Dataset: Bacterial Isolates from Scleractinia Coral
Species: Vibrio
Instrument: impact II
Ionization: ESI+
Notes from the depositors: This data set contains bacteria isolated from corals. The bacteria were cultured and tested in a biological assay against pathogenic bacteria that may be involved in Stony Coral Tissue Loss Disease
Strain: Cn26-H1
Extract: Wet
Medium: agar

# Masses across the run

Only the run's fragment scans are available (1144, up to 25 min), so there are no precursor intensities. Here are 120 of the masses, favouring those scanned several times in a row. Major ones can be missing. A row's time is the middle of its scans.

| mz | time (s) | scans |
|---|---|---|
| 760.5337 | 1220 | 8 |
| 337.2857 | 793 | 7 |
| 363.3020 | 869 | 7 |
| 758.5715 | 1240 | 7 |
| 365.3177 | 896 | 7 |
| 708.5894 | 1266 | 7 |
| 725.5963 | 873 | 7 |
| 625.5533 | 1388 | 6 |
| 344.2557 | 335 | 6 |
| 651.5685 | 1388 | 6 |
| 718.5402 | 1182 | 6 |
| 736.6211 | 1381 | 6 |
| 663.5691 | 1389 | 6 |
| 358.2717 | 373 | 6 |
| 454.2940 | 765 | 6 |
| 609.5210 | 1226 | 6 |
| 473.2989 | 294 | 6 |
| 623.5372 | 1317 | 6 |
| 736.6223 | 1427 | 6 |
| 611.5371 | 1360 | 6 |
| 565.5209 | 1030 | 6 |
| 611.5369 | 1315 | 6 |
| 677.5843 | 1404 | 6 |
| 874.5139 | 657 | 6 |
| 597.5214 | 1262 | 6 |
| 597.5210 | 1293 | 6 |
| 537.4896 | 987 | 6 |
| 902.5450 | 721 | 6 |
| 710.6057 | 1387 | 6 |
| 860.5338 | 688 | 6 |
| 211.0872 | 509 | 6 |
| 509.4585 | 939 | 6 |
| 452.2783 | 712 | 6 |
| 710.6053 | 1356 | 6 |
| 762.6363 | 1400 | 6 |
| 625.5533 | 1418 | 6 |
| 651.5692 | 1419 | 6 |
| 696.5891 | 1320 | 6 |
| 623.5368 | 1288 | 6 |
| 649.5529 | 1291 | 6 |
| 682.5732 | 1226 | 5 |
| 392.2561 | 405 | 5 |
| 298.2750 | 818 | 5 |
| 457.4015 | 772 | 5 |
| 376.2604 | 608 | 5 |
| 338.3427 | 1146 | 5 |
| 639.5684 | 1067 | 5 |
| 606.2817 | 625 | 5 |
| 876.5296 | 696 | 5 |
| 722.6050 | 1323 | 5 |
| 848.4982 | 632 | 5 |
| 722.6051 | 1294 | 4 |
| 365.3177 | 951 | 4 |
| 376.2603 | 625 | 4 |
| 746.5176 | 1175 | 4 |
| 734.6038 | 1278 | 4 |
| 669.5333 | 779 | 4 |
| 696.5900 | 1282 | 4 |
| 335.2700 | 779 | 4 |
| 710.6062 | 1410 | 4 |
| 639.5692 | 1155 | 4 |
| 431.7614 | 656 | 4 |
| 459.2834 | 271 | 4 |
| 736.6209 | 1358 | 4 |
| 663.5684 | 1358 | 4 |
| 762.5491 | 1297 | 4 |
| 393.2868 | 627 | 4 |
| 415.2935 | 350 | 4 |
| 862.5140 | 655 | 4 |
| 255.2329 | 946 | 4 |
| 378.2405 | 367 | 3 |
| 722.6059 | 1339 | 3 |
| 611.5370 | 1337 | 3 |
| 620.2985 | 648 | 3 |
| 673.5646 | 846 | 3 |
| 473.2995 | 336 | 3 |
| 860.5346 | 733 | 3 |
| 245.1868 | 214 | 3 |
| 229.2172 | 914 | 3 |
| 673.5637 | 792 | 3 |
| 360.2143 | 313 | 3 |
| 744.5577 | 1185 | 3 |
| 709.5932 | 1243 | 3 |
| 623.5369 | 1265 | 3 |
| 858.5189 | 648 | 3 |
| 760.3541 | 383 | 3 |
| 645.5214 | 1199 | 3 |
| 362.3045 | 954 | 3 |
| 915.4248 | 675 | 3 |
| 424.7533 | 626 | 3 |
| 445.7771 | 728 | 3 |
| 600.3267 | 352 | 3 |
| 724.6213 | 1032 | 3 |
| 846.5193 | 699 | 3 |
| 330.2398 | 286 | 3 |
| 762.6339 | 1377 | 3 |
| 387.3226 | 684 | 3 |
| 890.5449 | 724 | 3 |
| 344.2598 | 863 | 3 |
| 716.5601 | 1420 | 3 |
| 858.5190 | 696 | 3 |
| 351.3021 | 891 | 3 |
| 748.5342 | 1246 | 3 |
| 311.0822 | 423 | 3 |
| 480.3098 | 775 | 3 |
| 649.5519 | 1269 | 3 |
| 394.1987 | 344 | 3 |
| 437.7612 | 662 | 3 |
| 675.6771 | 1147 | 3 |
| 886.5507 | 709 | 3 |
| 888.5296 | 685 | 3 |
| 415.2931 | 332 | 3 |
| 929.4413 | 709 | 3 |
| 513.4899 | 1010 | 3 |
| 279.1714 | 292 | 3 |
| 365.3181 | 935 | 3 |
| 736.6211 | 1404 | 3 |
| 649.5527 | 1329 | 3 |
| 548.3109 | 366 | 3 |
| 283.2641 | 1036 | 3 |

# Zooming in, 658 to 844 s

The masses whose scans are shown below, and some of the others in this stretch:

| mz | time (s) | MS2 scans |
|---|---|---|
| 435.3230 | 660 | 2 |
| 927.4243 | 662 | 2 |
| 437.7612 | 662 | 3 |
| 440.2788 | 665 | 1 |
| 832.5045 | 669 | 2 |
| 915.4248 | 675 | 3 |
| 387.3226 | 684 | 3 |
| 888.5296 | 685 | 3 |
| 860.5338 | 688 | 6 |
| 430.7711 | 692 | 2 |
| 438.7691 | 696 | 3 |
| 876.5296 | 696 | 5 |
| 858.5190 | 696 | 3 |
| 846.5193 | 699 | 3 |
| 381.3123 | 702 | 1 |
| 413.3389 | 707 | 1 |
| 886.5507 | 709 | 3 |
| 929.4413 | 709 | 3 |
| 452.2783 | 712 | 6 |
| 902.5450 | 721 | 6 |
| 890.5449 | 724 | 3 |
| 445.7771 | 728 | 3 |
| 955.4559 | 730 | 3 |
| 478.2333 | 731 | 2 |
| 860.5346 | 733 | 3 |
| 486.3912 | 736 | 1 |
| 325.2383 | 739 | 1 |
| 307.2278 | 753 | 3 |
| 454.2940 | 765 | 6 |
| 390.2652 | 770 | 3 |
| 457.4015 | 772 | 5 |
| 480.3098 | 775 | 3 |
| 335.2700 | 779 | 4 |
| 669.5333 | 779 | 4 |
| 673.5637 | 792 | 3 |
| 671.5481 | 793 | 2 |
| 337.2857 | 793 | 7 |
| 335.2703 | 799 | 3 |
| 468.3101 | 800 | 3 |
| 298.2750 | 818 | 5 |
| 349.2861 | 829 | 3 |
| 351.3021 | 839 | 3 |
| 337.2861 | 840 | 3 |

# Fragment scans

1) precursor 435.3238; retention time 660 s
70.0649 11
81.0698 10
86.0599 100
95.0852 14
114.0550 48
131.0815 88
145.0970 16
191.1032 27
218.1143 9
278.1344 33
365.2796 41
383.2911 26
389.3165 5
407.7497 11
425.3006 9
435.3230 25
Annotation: Ion C25H43N2O4+; neutral C25H42N2O4, RDBE 6; structure open.
Peaks: 70.0649 = C4H8N+; 81.0698 = C6H9+; 86.0599 = C4H8NO+; 95.0852 = C7H11+; 114.0550 = C5H8NO2+; 131.0815 = C5H11N2O2+; 145.0970 = C6H13N2O2+; 191.1032 = C7H15N2O4+; 365.2796 = C21H37N2O3+; 383.2911 = C21H39N2O4+; 389.3165 = C24H41N2O2+; 435.3230 = C25H43N2O4+ (precursor)

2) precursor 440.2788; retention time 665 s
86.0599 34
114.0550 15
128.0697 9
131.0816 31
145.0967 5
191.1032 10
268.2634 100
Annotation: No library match. No confident formula. Small ions: 145.0967 C6H13N2O2+, 131.0816 C5H11N2O2+, 114.0550 C5H8NO2+, 86.0599 C4H8NO+.

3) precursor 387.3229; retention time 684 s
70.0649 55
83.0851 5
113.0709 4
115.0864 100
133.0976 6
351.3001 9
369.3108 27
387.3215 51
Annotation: C21H42N2O4, [M+H]+: 3-hydroxyhexadecanoyl ornithine or an isomer (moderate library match). C(CCCCCCCCCCCC)C(O)CC(=O)NC(CCCN)C(=O)O Branching and double-bond position are not determined by this spectrum.
Peaks: 70.0649 = C4H8N+; 83.0851 = C6H11+; 113.0709 = C5H9N2O+; 115.0864 = C5H11N2O+; 133.0976 = C5H13N2O2+; 351.3001 = C21H39N2O2+; 369.3108 = C21H41N2O3+; 387.3215 = C21H43N2O4+ (precursor)

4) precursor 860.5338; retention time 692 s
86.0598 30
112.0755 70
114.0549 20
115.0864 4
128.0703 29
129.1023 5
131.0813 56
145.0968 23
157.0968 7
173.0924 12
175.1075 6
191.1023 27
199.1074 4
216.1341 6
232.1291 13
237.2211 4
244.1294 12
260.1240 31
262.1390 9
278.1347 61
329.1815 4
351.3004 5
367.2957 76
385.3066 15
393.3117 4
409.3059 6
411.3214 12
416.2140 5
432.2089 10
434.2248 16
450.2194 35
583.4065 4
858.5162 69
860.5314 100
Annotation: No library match. No confident formula. Small ions: 173.0924 C7H13N2O3+, 145.0968 C6H13N2O2+, 131.0813 C5H11N2O2+, 129.1023 C6H13N2O+, 115.0864 C5H11N2O+, 114.0549 C5H8NO2+, 112.0755 C6H10NO+, 86.0598 C4H8NO+.

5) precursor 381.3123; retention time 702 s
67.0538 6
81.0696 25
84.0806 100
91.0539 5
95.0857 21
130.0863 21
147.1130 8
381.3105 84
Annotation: [M+H]+ of C22H40N2O3. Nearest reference: FA 16:2 amide of lysine; the fit is partial.
Peaks: 67.0538 = C5H7+; 81.0696 = C6H9+; 84.0806 = C5H10N+; 95.0857 = C7H11+; 130.0863 = C6H12NO2+; 147.1130 = C6H15N2O2+; 381.3105 = C22H41N2O3+ (precursor)

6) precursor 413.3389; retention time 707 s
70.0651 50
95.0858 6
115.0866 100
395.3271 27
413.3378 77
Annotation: Likely formula C23H44N2O4 ([M+H]+, ion C23H45N2O4+). (p = 0.95). Likely class: Carboxylic acids and derivatives.
Peaks: 70.0651 = C4H8N+; 95.0858 = C7H11+; 115.0866 = C5H11N2O+; 395.3271 = C23H43N2O3+; 413.3378 = C23H45N2O4+ (precursor)

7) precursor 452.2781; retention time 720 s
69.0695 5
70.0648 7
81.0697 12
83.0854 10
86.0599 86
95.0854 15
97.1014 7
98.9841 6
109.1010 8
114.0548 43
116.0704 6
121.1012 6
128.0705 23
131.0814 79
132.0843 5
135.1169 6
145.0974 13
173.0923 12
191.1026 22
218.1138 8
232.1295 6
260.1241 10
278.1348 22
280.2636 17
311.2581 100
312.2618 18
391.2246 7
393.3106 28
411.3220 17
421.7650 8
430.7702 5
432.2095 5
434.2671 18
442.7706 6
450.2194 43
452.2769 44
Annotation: Fragments are those of a lysophosphatidylethanolamine. Mass fits LPE 16:1, C21H42NO7P, as [M+H]+.
Peaks: 69.0695 = C5H9+; 70.0648 = C4H8N+; 81.0697 = C6H9+; 83.0854 = C6H11+; 86.0599 = C4H8NO+; 95.0854 = C7H11+; 97.1014 = C7H13+; 98.9841 = H4O4P+; 109.1010 = C8H13+; 114.0548 = C5H8NO2+; 116.0704 = C5H10NO2+; 121.1012 = C9H13+; 128.0705 = C6H10NO2+; 135.1169 = C10H15+; 280.2636 = C18H34NO+; 311.2581 = C19H35O3+; 391.2246 = C19H36O6P+; 434.2671 = C21H41NO6P+; 452.2769 = C21H43NO7P+ (precursor)

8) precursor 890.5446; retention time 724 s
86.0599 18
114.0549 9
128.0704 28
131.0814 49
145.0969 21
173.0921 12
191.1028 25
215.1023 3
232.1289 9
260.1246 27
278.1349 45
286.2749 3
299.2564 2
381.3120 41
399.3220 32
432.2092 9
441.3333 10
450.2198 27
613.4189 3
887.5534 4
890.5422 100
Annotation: Likely formula C41H75N7O14 ([M+H]+, ion C41H76N7O14+). (p = 0.75).
Peaks: 86.0599 = C4H8NO+; 114.0549 = C5H8NO2+; 128.0704 = C6H10NO2+; 131.0814 = C5H11N2O2+; 145.0969 = C6H13N2O2+; 173.0921 = C7H13N2O3+; 191.1028 = C7H15N2O4+; 215.1023 = C9H15N2O4+; 232.1289 = C9H18N3O4+; 286.2749 = C17H36NO2+; 381.3120 = C22H41N2O3+; 613.4189 = C31H57N4O8+; 890.5422 = C41H76N7O14+ (precursor)
Candidates for C41H75N7O14 [M+H]+, with the chance of each: CCCCCCCCCCCCCCC(O)CC(=O)NC(CCCN(O)C(C)=O)C(=O)NC(CCCN(O)C(C)=O)C(=O)NC(CO)C(=O)NC(CCCN(O)C(C)=O)C(=O)O (in silico) 14%; not listed 86%

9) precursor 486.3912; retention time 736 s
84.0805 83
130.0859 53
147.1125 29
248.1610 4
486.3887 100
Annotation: Composition C26H52N3O5+; not identified further. (p = 0.96). Likely class: Carboxylic acids and derivatives.
Peaks: 84.0805 = C5H10N+; 130.0859 = C6H12NO2+; 147.1125 = C6H15N2O2+; 248.1610 = C10H22N3O4+; 486.3887 = C26H52N3O5+ (precursor)

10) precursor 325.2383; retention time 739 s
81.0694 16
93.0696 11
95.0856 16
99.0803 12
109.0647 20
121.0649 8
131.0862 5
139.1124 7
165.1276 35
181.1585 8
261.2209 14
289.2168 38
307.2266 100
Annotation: Likely formula C19H32O4 ([M+H]+, ion C19H33O4+). (p = 0.92).
Peaks: 81.0694 = C6H9+; 93.0696 = C7H9+; 95.0856 = C7H11+; 99.0803 = C6H11O+; 109.0647 = C7H9O+; 121.0649 = C8H9O+; 131.0862 = C10H11+; 139.1124 = C9H15O+; 165.1276 = C11H17O+; 181.1585 = C12H21O+; 261.2209 = C18H29O+; 289.2168 = C19H29O2+; 307.2266 = C19H31O3+

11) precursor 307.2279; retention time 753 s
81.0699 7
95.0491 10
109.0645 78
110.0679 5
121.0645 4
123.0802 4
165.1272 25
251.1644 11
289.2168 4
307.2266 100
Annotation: Composition C19H31O3+; not identified further. (p = 1.00).
Peaks: 81.0699 = C6H9+; 95.0491 = C6H7O+; 109.0645 = C7H9O+; 121.0645 = C8H9O+; 123.0802 = C8H11O+; 165.1272 = C11H17O+; 251.1644 = C15H23O3+; 289.2168 = C19H29O2+; 307.2266 = C19H31O3+ (precursor)

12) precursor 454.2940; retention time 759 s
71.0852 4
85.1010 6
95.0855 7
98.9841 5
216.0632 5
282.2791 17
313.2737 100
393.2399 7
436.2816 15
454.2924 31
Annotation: Level 3: LPE 16:0 | C21H44NO7P | [M+H]+.
Peaks: 71.0852 = C5H11+; 85.1010 = C6H13+; 95.0855 = C7H11+; 98.9841 = H4O4P+; 216.0632 = C5H15NO6P+; 282.2791 = C18H36NO+; 313.2737 = C19H37O3+; 393.2399 = C19H38O6P+; 436.2816 = C21H43NO6P+; 454.2924 = C21H45NO7P+ (precursor)

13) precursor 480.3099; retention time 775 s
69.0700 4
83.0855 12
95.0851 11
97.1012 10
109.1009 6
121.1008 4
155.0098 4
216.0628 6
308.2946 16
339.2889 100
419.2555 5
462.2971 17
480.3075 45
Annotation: Level 3: LPE 18:1 | C23H46NO7P | [M+H]+.
Peaks: 69.0700 = C5H9+; 83.0855 = C6H11+; 95.0851 = C7H11+; 97.1012 = C7H13+; 109.1009 = C8H13+; 121.1008 = C9H13+; 155.0098 = C3H8O5P+; 216.0628 = C5H15NO6P+; 308.2946 = C20H38NO+; 339.2889 = C21H39O3+; 419.2555 = C21H40O6P+; 462.2971 = C23H45NO6P+; 480.3075 = C23H47NO7P+ (precursor)

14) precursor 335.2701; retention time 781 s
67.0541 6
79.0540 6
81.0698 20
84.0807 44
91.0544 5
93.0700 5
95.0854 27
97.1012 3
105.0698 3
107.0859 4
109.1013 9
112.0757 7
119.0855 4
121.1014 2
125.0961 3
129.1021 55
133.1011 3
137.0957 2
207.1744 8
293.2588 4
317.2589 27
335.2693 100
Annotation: Composition C20H35N2O2+; not identified further. (p = 0.99).
Peaks: 67.0541 = C5H7+; 79.0540 = C6H7+; 81.0698 = C6H9+; 84.0807 = C5H10N+; 91.0544 = C7H7+; 93.0700 = C7H9+; 95.0854 = C7H11+; 97.1012 = C7H13+; 105.0698 = C8H9+; 107.0859 = C8H11+; 109.1013 = C8H13+; 112.0757 = C6H10NO+; 119.0855 = C9H11+; 121.1014 = C9H13+; 125.0961 = C8H13O+; 129.1021 = C6H13N2O+; 133.1011 = C10H13+; 137.0957 = C9H13O+; 207.1744 = C14H23O+; 293.2588 = C18H33N2O+; 317.2589 = C20H33N2O+; 335.2693 = C20H35N2O2+ (precursor)

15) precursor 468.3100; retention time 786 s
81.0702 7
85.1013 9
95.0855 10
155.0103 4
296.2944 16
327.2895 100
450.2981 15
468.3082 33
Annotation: Fragments are those of a lysophosphatidylethanolamine. Mass fits LPE 17:0, C22H46NO7P, as [M+H]+.
Peaks: 81.0702 = C6H9+; 85.1013 = C6H13+; 95.0855 = C7H11+; 155.0103 = C3H8O5P+; 296.2944 = C19H38NO+; 327.2895 = C20H39O3+; 450.2981 = C22H45NO6P+; 468.3082 = C22H47NO7P+ (precursor)

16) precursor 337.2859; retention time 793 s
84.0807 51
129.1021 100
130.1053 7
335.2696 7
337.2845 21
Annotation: Composition C20H37N2O2+; not identified further. (p = 0.98). Likely class: Carboxylic acids and derivatives.
Peaks: 84.0807 = C5H10N+; 129.1021 = C6H13N2O+; 337.2845 = C20H37N2O2+ (precursor)

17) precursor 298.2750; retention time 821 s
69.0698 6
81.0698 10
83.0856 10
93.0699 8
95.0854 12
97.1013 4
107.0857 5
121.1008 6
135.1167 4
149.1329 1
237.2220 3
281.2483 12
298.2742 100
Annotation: Composition C18H36NO2+; not identified further. (p = 1.00). Likely class: Organonitrogen compounds.
Peaks: 69.0698 = C5H9+; 81.0698 = C6H9+; 83.0856 = C6H11+; 93.0699 = C7H9+; 95.0854 = C7H11+; 97.1013 = C7H13+; 107.0857 = C8H11+; 121.1008 = C9H13+; 135.1167 = C10H15+; 149.1329 = C11H17+; 237.2220 = C16H29O+; 281.2483 = C18H33O2+; 298.2742 = C18H36NO2+ (precursor)

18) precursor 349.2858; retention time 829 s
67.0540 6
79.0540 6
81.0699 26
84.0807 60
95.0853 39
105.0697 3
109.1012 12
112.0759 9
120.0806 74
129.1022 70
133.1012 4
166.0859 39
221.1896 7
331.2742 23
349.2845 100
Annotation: Composition C21H37N2O2+; not identified further. (p = 0.97). Likely class: Carboxylic acids and derivatives.
Peaks: 67.0540 = C5H7+; 79.0540 = C6H7+; 81.0699 = C6H9+; 84.0807 = C5H10N+; 95.0853 = C7H11+; 105.0697 = C8H9+; 109.1012 = C8H13+; 112.0759 = C6H10NO+; 120.0806 = C8H10N+; 129.1022 = C6H13N2O+; 133.1012 = C10H13+; 166.0859 = C9H12NO2+; 221.1896 = C15H25O+; 331.2742 = C21H35N2O+; 349.2845 = C21H37N2O2+ (precursor)

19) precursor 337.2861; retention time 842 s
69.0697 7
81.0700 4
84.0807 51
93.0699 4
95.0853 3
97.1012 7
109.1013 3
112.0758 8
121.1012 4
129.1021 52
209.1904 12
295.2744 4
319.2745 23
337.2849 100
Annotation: Composition C20H37N2O2+; not identified further. (p = 0.99). Likely class: Carboxylic acids and derivatives.
Peaks: 69.0697 = C5H9+; 81.0700 = C6H9+; 84.0807 = C5H10N+; 93.0699 = C7H9+; 95.0853 = C7H11+; 97.1012 = C7H13+; 109.1013 = C8H13+; 112.0758 = C6H10NO+; 121.1012 = C9H13+; 129.1021 = C6H13N2O+; 209.1904 = C14H25O+; 295.2744 = C18H35N2O+; 319.2745 = C20H35N2O+; 337.2849 = C20H37N2O2+ (precursor)

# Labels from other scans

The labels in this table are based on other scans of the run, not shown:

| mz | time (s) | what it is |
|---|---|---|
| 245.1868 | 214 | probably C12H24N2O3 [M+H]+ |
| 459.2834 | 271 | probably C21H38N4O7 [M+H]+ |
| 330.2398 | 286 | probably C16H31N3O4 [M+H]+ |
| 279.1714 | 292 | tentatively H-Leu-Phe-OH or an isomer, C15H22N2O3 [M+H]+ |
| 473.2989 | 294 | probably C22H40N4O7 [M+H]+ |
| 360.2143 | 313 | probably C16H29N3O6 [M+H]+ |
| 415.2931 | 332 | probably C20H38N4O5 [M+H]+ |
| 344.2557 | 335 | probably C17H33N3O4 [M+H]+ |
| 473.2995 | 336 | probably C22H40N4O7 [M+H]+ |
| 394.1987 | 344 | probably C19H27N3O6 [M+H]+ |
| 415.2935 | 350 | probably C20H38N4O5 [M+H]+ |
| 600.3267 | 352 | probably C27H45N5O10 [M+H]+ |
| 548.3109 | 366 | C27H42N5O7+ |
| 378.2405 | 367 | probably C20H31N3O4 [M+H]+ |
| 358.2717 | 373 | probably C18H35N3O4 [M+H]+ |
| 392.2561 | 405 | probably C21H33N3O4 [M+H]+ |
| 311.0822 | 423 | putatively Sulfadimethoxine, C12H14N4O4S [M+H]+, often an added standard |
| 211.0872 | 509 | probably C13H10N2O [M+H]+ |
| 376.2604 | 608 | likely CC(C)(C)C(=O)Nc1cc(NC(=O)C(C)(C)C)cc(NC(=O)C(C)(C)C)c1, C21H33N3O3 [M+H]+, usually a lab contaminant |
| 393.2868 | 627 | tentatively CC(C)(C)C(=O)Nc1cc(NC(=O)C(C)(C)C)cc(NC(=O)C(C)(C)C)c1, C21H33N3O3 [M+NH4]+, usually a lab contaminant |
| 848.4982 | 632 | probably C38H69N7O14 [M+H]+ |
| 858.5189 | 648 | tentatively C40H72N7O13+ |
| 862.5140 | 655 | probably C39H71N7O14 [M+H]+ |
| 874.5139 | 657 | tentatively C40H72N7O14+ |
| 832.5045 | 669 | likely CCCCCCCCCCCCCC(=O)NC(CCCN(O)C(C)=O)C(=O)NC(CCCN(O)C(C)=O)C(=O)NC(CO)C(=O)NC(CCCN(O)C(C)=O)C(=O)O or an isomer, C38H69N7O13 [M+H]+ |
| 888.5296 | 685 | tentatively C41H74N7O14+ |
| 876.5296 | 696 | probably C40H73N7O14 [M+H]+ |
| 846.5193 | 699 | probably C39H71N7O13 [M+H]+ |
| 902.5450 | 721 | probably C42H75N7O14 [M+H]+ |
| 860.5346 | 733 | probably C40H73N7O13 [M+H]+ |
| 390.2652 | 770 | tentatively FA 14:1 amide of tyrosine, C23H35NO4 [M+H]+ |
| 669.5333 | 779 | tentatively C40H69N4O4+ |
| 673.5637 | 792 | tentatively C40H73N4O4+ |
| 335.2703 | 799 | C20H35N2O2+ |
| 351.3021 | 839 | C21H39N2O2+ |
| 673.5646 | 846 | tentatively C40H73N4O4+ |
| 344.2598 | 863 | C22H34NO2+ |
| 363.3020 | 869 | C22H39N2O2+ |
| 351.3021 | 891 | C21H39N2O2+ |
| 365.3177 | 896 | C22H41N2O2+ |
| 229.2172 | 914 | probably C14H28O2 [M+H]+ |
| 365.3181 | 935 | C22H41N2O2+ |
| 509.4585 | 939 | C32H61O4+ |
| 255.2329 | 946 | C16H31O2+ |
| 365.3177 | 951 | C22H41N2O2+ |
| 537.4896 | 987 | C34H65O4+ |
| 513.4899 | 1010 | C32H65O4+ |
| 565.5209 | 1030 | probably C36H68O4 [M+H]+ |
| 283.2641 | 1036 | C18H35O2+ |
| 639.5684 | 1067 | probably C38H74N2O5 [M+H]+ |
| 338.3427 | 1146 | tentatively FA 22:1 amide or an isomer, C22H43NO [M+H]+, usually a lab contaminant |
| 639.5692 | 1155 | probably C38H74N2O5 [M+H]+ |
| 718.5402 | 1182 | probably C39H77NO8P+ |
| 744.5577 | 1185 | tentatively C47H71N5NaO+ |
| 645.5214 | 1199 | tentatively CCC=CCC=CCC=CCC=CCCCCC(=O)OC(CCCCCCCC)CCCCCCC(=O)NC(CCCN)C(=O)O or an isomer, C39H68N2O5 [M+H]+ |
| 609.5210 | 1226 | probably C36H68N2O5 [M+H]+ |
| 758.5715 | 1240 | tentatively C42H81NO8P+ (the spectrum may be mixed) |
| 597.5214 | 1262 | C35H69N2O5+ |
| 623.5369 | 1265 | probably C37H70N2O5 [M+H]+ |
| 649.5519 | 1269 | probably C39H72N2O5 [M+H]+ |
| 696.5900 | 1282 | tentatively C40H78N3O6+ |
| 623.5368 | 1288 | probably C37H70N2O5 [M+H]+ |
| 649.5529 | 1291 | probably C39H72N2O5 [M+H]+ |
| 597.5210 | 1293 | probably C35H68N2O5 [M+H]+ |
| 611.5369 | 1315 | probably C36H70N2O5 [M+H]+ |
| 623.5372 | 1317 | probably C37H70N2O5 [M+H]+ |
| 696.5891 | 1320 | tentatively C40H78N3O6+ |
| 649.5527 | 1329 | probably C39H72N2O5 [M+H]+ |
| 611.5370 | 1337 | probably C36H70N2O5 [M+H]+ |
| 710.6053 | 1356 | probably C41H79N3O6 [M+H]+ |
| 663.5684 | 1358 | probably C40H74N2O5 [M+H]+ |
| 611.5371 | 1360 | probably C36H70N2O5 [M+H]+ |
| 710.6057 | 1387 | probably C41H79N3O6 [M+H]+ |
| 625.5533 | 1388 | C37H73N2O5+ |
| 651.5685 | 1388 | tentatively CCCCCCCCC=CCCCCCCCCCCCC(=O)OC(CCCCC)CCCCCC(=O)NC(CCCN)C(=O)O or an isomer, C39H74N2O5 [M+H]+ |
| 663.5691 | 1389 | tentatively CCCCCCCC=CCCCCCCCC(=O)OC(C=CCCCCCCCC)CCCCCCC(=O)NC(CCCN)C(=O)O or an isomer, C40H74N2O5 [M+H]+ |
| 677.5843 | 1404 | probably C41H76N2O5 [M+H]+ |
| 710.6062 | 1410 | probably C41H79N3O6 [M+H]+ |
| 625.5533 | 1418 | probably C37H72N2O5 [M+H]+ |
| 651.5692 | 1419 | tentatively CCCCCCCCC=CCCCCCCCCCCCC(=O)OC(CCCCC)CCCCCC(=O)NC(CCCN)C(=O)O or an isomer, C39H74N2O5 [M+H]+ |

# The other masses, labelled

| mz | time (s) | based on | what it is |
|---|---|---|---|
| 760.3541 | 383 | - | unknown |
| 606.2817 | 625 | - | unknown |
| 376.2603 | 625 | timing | probably [M+H]+ of the molecule that gives 393.2868 (C21H33N3O3), usually a lab contaminant |
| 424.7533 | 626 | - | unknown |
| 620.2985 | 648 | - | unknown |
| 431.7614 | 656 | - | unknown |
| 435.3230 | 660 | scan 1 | C25H43N2O4+ |
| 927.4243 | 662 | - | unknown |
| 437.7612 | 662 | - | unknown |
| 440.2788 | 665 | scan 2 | unknown |
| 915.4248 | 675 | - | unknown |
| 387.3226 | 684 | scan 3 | tentatively 3-hydroxyhexadecanoyl ornithine or an isomer, C21H42N2O4 [M+H]+ |
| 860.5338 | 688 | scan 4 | unknown |
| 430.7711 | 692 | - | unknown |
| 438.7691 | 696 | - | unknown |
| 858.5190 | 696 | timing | probably [M+H-H2O]+ of the molecule that gives 876.5296 (C40H73N7O14) |
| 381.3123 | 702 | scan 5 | tentatively FA 16:2 amide of lysine or an isomer, C22H40N2O3 [M+H]+ |
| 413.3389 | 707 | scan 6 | probably C23H44N2O4 [M+H]+ |
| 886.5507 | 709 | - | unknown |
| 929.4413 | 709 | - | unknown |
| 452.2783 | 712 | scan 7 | LPE 16:1, C21H42NO7P [M+H]+ |
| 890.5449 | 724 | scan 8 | probably C41H75N7O14 [M+H]+ |
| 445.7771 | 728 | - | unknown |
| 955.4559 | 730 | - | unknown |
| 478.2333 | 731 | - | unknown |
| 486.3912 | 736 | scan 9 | C26H52N3O5+ |
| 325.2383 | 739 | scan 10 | probably C19H32O4 [M+H]+ |
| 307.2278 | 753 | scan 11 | C19H31O3+ |
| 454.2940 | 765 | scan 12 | LPE 16:0, C21H44NO7P [M+H]+ |
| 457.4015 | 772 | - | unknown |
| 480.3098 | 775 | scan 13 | LPE 18:1, C23H46NO7P [M+H]+ |
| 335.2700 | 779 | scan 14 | C20H35N2O2+ |
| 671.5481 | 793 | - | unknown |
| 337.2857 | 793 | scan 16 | C20H37N2O2+ |
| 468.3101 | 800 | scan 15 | LPE 17:0, C22H46NO7P [M+H]+ |
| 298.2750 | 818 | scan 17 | C18H36NO2+ |
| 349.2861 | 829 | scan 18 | C21H37N2O2+ |
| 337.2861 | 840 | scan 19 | C20H37N2O2+ |
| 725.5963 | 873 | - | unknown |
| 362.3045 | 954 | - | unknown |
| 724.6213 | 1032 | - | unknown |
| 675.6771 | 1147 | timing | probably [2M+H]+ of the molecule that gives 338.3427 (tentatively FA 22:1 amide or an isomer), usually a lab contaminant |
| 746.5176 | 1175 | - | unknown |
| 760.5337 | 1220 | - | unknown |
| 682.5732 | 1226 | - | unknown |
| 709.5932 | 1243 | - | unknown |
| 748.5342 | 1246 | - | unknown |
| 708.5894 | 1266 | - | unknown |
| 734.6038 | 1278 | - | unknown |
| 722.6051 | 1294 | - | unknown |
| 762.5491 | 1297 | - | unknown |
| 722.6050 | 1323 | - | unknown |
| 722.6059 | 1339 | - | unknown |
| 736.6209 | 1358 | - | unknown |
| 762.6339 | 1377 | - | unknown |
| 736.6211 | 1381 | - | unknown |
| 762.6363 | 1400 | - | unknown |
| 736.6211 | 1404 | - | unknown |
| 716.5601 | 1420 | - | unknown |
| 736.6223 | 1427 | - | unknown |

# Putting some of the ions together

- At 627 s, 2 masses probably come from one molecule, tentatively CC(C)(C)C(=O)Nc1cc(NC(=O)C(C)(C)C)cc(NC(=O)C(C)(C)C)c1 (C21H33N3O3), usually a lab contaminant: 393.2868 [M+NH4]+ and 376.2603 [M+H]+.
- At 696 s, 2 masses probably come from one molecule, C40H73N7O14: 876.5296 [M+H]+ and 858.5190 [M+H-H2O]+.
- At 1146 s, 2 masses probably come from one molecule, tentatively FA 22:1 amide or an isomer (C22H43NO), usually a lab contaminant: 338.3427 [M+H]+ and 675.6771 [2M+H]+.